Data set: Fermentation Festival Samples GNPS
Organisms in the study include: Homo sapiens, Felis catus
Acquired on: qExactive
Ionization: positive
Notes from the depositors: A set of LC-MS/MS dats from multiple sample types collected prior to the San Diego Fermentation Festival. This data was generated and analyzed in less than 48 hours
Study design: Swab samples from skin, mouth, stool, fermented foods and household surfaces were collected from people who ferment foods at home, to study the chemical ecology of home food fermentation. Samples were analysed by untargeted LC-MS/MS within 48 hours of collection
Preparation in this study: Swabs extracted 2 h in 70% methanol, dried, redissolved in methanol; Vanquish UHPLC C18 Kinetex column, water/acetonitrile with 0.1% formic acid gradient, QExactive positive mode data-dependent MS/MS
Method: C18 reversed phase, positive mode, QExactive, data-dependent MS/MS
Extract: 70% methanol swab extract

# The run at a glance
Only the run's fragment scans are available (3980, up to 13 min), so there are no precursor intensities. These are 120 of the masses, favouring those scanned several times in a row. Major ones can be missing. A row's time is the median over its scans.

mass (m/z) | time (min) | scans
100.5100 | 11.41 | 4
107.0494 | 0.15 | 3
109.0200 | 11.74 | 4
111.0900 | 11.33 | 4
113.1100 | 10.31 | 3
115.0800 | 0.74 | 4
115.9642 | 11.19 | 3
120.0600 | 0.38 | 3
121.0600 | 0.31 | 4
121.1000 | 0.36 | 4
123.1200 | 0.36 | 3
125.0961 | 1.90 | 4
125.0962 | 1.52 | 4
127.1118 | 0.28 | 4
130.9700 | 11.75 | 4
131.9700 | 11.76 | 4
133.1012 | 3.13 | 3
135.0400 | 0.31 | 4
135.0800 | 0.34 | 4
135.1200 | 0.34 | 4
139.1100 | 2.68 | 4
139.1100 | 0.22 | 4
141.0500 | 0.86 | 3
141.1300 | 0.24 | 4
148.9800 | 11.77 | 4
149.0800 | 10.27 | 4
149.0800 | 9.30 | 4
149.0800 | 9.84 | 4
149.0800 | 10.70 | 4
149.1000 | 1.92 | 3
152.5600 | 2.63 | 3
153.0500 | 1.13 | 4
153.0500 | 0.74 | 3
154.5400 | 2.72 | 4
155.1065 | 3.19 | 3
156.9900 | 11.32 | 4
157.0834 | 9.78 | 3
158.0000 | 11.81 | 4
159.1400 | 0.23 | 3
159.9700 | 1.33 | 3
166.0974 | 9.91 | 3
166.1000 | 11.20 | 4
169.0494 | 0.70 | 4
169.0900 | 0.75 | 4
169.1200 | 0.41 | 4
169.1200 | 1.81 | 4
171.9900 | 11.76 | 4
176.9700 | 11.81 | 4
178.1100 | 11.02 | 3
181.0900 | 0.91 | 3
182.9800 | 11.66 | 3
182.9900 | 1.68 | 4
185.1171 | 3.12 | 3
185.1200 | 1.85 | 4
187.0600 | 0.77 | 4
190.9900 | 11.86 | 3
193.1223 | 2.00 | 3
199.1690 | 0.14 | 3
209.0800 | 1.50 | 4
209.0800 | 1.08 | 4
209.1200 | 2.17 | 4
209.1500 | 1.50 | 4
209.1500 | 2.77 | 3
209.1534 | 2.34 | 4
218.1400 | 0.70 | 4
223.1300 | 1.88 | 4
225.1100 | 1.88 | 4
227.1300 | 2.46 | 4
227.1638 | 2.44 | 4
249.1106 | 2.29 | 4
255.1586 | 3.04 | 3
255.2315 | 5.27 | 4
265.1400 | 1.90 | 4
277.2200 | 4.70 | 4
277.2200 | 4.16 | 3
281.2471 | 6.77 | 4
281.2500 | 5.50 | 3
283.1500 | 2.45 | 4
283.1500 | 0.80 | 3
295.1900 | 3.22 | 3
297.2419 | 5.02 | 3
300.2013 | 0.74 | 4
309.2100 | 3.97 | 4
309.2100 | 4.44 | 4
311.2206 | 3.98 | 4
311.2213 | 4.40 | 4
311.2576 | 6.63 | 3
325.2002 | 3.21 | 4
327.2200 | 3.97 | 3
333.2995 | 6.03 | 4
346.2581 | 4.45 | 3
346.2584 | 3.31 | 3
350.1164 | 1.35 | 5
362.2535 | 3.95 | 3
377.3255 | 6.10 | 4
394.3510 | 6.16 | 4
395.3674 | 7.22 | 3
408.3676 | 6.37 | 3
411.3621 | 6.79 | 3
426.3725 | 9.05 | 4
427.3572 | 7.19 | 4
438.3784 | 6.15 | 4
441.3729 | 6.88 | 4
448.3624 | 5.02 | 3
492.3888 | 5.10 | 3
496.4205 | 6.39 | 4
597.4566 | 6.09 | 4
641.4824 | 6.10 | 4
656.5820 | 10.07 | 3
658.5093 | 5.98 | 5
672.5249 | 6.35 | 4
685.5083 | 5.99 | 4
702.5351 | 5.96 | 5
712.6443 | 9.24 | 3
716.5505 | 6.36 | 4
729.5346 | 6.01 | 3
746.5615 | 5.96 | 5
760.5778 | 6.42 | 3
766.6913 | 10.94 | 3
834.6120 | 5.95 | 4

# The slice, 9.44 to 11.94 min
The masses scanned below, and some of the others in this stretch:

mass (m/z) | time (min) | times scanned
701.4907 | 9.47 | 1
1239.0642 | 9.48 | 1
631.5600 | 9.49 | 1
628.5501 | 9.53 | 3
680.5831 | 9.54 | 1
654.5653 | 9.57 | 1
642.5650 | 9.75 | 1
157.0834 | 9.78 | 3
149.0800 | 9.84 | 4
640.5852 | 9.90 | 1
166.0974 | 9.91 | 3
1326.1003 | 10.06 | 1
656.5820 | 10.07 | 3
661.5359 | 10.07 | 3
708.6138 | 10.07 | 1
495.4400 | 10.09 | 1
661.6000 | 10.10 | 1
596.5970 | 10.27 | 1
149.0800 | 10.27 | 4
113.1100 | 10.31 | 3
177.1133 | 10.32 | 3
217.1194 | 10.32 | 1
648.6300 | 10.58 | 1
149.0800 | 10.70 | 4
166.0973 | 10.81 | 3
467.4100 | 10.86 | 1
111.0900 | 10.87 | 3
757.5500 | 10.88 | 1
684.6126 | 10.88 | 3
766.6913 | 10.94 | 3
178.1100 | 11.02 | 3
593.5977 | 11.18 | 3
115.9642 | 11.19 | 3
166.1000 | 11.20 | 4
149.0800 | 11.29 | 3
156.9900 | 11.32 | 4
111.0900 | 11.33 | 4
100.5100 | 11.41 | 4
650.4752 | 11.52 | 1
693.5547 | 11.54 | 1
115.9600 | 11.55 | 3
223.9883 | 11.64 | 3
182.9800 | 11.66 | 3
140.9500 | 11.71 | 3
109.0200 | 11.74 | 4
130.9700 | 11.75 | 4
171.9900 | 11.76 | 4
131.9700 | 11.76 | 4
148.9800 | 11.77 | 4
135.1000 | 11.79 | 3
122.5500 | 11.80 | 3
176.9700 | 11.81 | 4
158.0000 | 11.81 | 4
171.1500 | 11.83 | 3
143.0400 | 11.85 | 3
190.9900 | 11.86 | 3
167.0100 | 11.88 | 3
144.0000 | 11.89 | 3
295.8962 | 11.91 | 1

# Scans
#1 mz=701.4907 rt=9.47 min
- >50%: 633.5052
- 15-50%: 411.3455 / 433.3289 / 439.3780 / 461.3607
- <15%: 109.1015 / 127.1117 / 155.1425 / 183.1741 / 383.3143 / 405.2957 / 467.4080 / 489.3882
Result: Small ions: 127.1117 C8H15O+, 109.1015 C8H13+.

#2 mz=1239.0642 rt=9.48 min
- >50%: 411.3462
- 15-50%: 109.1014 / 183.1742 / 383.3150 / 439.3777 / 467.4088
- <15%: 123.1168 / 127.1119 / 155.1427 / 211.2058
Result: Small ions: 127.1119 C8H15O+, 109.1014 C8H13+.

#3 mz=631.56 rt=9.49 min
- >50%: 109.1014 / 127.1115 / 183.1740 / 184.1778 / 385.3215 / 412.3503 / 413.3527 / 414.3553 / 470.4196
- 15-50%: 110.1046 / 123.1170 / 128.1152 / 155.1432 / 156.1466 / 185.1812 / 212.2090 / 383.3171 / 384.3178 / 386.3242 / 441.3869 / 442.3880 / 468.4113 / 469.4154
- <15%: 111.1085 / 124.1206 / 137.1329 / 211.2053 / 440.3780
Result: Small ions: 155.1432 C10H19O+, 137.1329 C10H17+, 123.1170 C9H15+, 109.1014 C8H13+.

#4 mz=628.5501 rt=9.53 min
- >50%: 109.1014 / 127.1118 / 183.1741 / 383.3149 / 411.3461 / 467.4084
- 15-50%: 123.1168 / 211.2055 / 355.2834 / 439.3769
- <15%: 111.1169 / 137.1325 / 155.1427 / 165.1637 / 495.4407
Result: [M+NH4]+ of TG 34:0, C37H70O6 (rule-based lipid annotation).
Peak formulas, by exact mass:
  109.1014 C8H13+
  111.1169 C8H15+
  123.1168 C9H15+
  127.1118 C8H15O+
  137.1325 C10H17+
  155.1427 C10H19O+
  165.1637 C12H21+
  183.1741 C12H23O+
  211.2055 C14H27O+
  355.2834 C21H39O4+
  383.3149 C23H43O4+
  411.3461 C25H47O4+
  439.3769 C27H51O4+
  467.4084 C29H55O4+
  495.4407 C31H59O4+

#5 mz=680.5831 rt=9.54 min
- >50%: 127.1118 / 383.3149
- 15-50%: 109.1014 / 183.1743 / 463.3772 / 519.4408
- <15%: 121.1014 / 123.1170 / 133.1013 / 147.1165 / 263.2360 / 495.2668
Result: triacylglycerol; TG 38:2; C41H74O6; [M+NH4]+.
Peak formulas, by exact mass:
  109.1014 C8H13+
  123.1170 C9H15+
  127.1118 C8H15O+
  133.1013 C10H13+
  147.1165 C11H15+
  183.1743 C12H23O+
  263.2360 C18H31O+
  383.3149 C23H43O4+
  463.3772 C29H51O4+
  519.4408 C33H59O4+

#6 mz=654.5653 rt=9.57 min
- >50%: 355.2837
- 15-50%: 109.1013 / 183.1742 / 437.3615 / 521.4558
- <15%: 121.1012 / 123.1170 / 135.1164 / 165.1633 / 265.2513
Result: [M+NH4]+ of TG 36:1, C39H72O6 (rule-based lipid annotation).
Peak formulas, by exact mass:
  109.1013 C8H13+
  123.1170 C9H15+
  135.1164 C10H15+
  165.1633 C12H21+
  183.1742 C12H23O+
  265.2513 C18H33O+
  355.2837 C21H39O4+
  437.3615 C27H49O4+
  521.4558 C33H61O4+

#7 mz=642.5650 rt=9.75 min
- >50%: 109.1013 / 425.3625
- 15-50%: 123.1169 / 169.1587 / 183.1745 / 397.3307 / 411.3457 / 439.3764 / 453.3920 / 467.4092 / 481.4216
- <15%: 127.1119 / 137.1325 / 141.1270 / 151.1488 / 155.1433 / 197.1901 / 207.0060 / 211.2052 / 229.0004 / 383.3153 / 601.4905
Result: triacylglycerol; TG 35:0; C38H72O6; [M+NH4]+.
Peak formulas, by exact mass:
  109.1013 C8H13+
  123.1169 C9H15+
  127.1119 C8H15O+
  137.1325 C10H17+
  141.1270 C9H17O+
  151.1488 C11H19+
  155.1433 C10H19O+
  169.1587 C11H21O+
  183.1745 C12H23O+
  197.1901 C13H25O+
  211.2052 C14H27O+
  383.3153 C23H43O4+
  397.3307 C24H45O4+
  411.3457 C25H47O4+
  425.3625 C26H49O4+
  439.3764 C27H51O4+
  453.3920 C28H53O4+
  467.4092 C29H55O4+

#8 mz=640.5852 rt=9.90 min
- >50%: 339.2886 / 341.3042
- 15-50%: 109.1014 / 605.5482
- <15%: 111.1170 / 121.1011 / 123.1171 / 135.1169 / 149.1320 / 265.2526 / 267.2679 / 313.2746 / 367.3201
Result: [M+NH4]+ of DG 18:0_18:1, C39H74O5 (rule-based lipid annotation).
Peak formulas, by exact mass:
  109.1014 C8H13+
  111.1170 C8H15+
  123.1171 C9H15+
  135.1169 C10H15+
  149.1320 C11H17+
  265.2526 C18H33O+
  267.2679 C18H35O+
  313.2746 C19H37O3+
  339.2886 C21H39O3+
  341.3042 C21H41O3+
  367.3201 C23H43O3+
  605.5482 C39H73O4+

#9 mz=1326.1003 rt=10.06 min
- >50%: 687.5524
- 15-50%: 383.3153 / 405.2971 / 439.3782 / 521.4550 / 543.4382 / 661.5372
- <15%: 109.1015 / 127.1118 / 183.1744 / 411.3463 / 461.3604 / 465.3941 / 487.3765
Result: Small ions: 127.1118 C8H15O+, 109.1015 C8H13+.

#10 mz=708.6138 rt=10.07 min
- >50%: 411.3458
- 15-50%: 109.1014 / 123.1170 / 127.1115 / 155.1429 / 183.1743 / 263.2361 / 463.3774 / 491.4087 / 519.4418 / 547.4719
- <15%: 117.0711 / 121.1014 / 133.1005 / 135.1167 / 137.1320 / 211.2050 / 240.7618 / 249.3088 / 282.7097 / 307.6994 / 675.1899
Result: Level 3: TG 40:2 | C43H78O6 | [M+NH4]+.
Peak formulas, by exact mass:
  109.1014 C8H13+
  123.1170 C9H15+
  127.1115 C8H15O+
  133.1005 C10H13+
  135.1167 C10H15+
  137.1320 C10H17+
  155.1429 C10H19O+
  183.1743 C12H23O+
  211.2050 C14H27O+
  263.2361 C18H31O+
  411.3458 C25H47O4+
  463.3774 C29H51O4+
  491.4087 C31H55O4+
  519.4418 C33H59O4+
  547.4719 C35H63O4+

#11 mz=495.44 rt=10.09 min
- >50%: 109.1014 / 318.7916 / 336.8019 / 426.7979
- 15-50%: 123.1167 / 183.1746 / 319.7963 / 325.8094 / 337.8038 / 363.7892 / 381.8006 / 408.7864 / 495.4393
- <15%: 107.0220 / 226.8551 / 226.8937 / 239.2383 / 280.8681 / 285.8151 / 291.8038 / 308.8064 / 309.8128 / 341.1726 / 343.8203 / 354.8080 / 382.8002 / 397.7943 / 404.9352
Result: Small ions: 123.1167 C9H15+, 109.1014 C8H13+.

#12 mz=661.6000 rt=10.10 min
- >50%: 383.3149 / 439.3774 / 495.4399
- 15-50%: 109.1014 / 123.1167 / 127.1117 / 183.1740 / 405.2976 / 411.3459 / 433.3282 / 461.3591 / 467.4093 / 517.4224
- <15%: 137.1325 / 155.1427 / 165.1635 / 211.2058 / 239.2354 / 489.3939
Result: Small ions: 165.1635 C12H21+, 137.1325 C10H17+, 127.1117 C8H15O+, 123.1167 C9H15+, 109.1014 C8H13+.

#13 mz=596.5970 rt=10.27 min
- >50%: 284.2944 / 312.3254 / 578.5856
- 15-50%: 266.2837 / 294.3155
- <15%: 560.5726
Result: [M+H]+ of Cer 38:0;O2, C38H77NO3; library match, given at the level the spectrum supports.
Peak formulas, by exact mass:
  266.2837 C18H36N+
  284.2944 C18H38NO+
  294.3155 C20H40N+
  312.3254 C20H42NO+
  578.5856 C38H76NO2+

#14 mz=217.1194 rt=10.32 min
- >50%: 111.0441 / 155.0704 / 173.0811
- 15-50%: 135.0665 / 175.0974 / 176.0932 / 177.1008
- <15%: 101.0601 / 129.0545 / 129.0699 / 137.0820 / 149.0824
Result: Small ions: 155.0704 C8H11O3+, 135.0665 C6H7N4+, 111.0441 C6H7O2+, 101.0601 C5H9O2+.

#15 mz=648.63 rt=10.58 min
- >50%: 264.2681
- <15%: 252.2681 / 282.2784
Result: The fragments point to ceramide: Cer 18:1;O2/24:1, C42H81NO3, [M+H]+.
Peak formulas, by exact mass:
  252.2681 C17H34N+
  264.2681 C18H34N+
  282.2784 C18H36NO+

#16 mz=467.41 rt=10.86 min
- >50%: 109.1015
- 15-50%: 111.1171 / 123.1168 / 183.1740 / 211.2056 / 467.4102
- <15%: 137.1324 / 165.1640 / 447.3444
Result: Small ions: 137.1324 C10H17+, 123.1168 C9H15+, 111.1171 C8H15+, 109.1015 C8H13+.

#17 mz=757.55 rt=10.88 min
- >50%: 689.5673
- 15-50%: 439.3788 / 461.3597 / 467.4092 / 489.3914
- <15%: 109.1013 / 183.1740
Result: Small ions: 109.1013 C8H13+.

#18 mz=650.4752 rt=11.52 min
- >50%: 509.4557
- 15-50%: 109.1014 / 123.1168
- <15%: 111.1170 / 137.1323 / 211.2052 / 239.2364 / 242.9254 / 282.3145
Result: PE 29:0, C34H68NO8P, [M+H]+; phosphatidylethanolamine by its class-specific fragments.
Peak formulas, by exact mass:
  109.1014 C8H13+
  111.1170 C8H15+
  123.1168 C9H15+
  137.1323 C10H17+
  211.2052 C14H27O+
  239.2364 C16H31O+
  282.3145 C19H40N+
  509.4557 C32H61O4+

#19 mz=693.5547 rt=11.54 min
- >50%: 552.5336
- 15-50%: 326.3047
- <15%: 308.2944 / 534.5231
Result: Not annotated.

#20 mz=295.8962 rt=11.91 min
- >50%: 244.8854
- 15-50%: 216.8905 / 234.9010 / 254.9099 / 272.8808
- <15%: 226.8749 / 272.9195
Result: Likely inorganic or metal-containing ion. Estimated probability 0.80.

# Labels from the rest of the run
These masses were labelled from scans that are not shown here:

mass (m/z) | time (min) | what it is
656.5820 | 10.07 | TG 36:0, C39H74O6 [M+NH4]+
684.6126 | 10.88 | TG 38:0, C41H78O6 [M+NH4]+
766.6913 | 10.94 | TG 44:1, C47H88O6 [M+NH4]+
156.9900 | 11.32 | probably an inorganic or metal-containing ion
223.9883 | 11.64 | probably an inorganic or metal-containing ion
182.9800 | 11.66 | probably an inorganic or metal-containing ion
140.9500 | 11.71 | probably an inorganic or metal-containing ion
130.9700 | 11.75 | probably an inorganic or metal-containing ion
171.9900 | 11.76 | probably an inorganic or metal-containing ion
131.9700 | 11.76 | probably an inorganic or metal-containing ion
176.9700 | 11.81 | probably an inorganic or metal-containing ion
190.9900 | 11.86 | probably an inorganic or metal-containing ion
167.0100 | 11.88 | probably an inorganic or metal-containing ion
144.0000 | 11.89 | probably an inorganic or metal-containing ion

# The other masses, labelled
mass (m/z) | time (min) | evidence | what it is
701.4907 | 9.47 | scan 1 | unlabelled
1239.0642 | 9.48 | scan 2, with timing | probably [2M+NH4]+ of the molecule that gives 628.5501 (TG 34:0)
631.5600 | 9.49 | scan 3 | unlabelled
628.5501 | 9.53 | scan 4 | TG 34:0, C37H70O6 [M+NH4]+
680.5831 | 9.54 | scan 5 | TG 38:2, C41H74O6 [M+NH4]+
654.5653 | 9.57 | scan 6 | TG 36:1, C39H72O6 [M+NH4]+
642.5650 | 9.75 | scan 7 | TG 35:0, C38H72O6 [M+NH4]+
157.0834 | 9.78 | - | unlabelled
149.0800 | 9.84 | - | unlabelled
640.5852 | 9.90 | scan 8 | DG 18:0_18:1, C39H74O5 [M+NH4]+
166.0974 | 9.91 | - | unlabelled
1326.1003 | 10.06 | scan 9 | unlabelled
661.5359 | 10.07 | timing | probably [M+Na]+ of the molecule that gives 656.5820 (TG 36:0)
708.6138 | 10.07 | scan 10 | TG 40:2, C43H78O6 [M+NH4]+
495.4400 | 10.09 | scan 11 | unlabelled
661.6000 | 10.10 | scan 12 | unlabelled
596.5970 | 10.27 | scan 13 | putatively Cer 38:0;O2, C38H77NO3 [M+H]+
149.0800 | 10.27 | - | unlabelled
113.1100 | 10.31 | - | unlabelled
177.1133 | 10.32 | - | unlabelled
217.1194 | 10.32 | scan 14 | unlabelled
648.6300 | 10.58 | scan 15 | Cer 18:1;O2/24:1, C42H81NO3 [M+H]+
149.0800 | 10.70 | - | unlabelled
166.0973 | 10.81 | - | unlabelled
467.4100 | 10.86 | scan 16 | unlabelled
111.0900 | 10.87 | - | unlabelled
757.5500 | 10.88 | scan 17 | unlabelled
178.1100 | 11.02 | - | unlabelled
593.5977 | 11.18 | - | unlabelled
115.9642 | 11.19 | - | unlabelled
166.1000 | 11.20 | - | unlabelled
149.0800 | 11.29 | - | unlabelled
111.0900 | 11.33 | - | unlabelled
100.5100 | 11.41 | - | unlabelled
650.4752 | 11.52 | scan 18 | PE 29:0, C34H68NO8P [M+H]+
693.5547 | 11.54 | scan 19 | unlabelled
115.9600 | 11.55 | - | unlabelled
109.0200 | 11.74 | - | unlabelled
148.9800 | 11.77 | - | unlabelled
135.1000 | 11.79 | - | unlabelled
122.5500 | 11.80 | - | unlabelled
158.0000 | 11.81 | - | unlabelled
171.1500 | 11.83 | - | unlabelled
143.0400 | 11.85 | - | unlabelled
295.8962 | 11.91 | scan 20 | probably an inorganic or metal-containing ion

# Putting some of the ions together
- At 9.53 min, 2 masses probably come from one molecule, TG 34:0 (C37H70O6): 628.5501 [M+NH4]+ and 1239.0642 [2M+NH4]+.
- At 10.07 min, 2 masses probably come from one molecule, TG 36:0 (C39H74O6): 656.5820 [M+NH4]+ and 661.5359 [M+Na]+.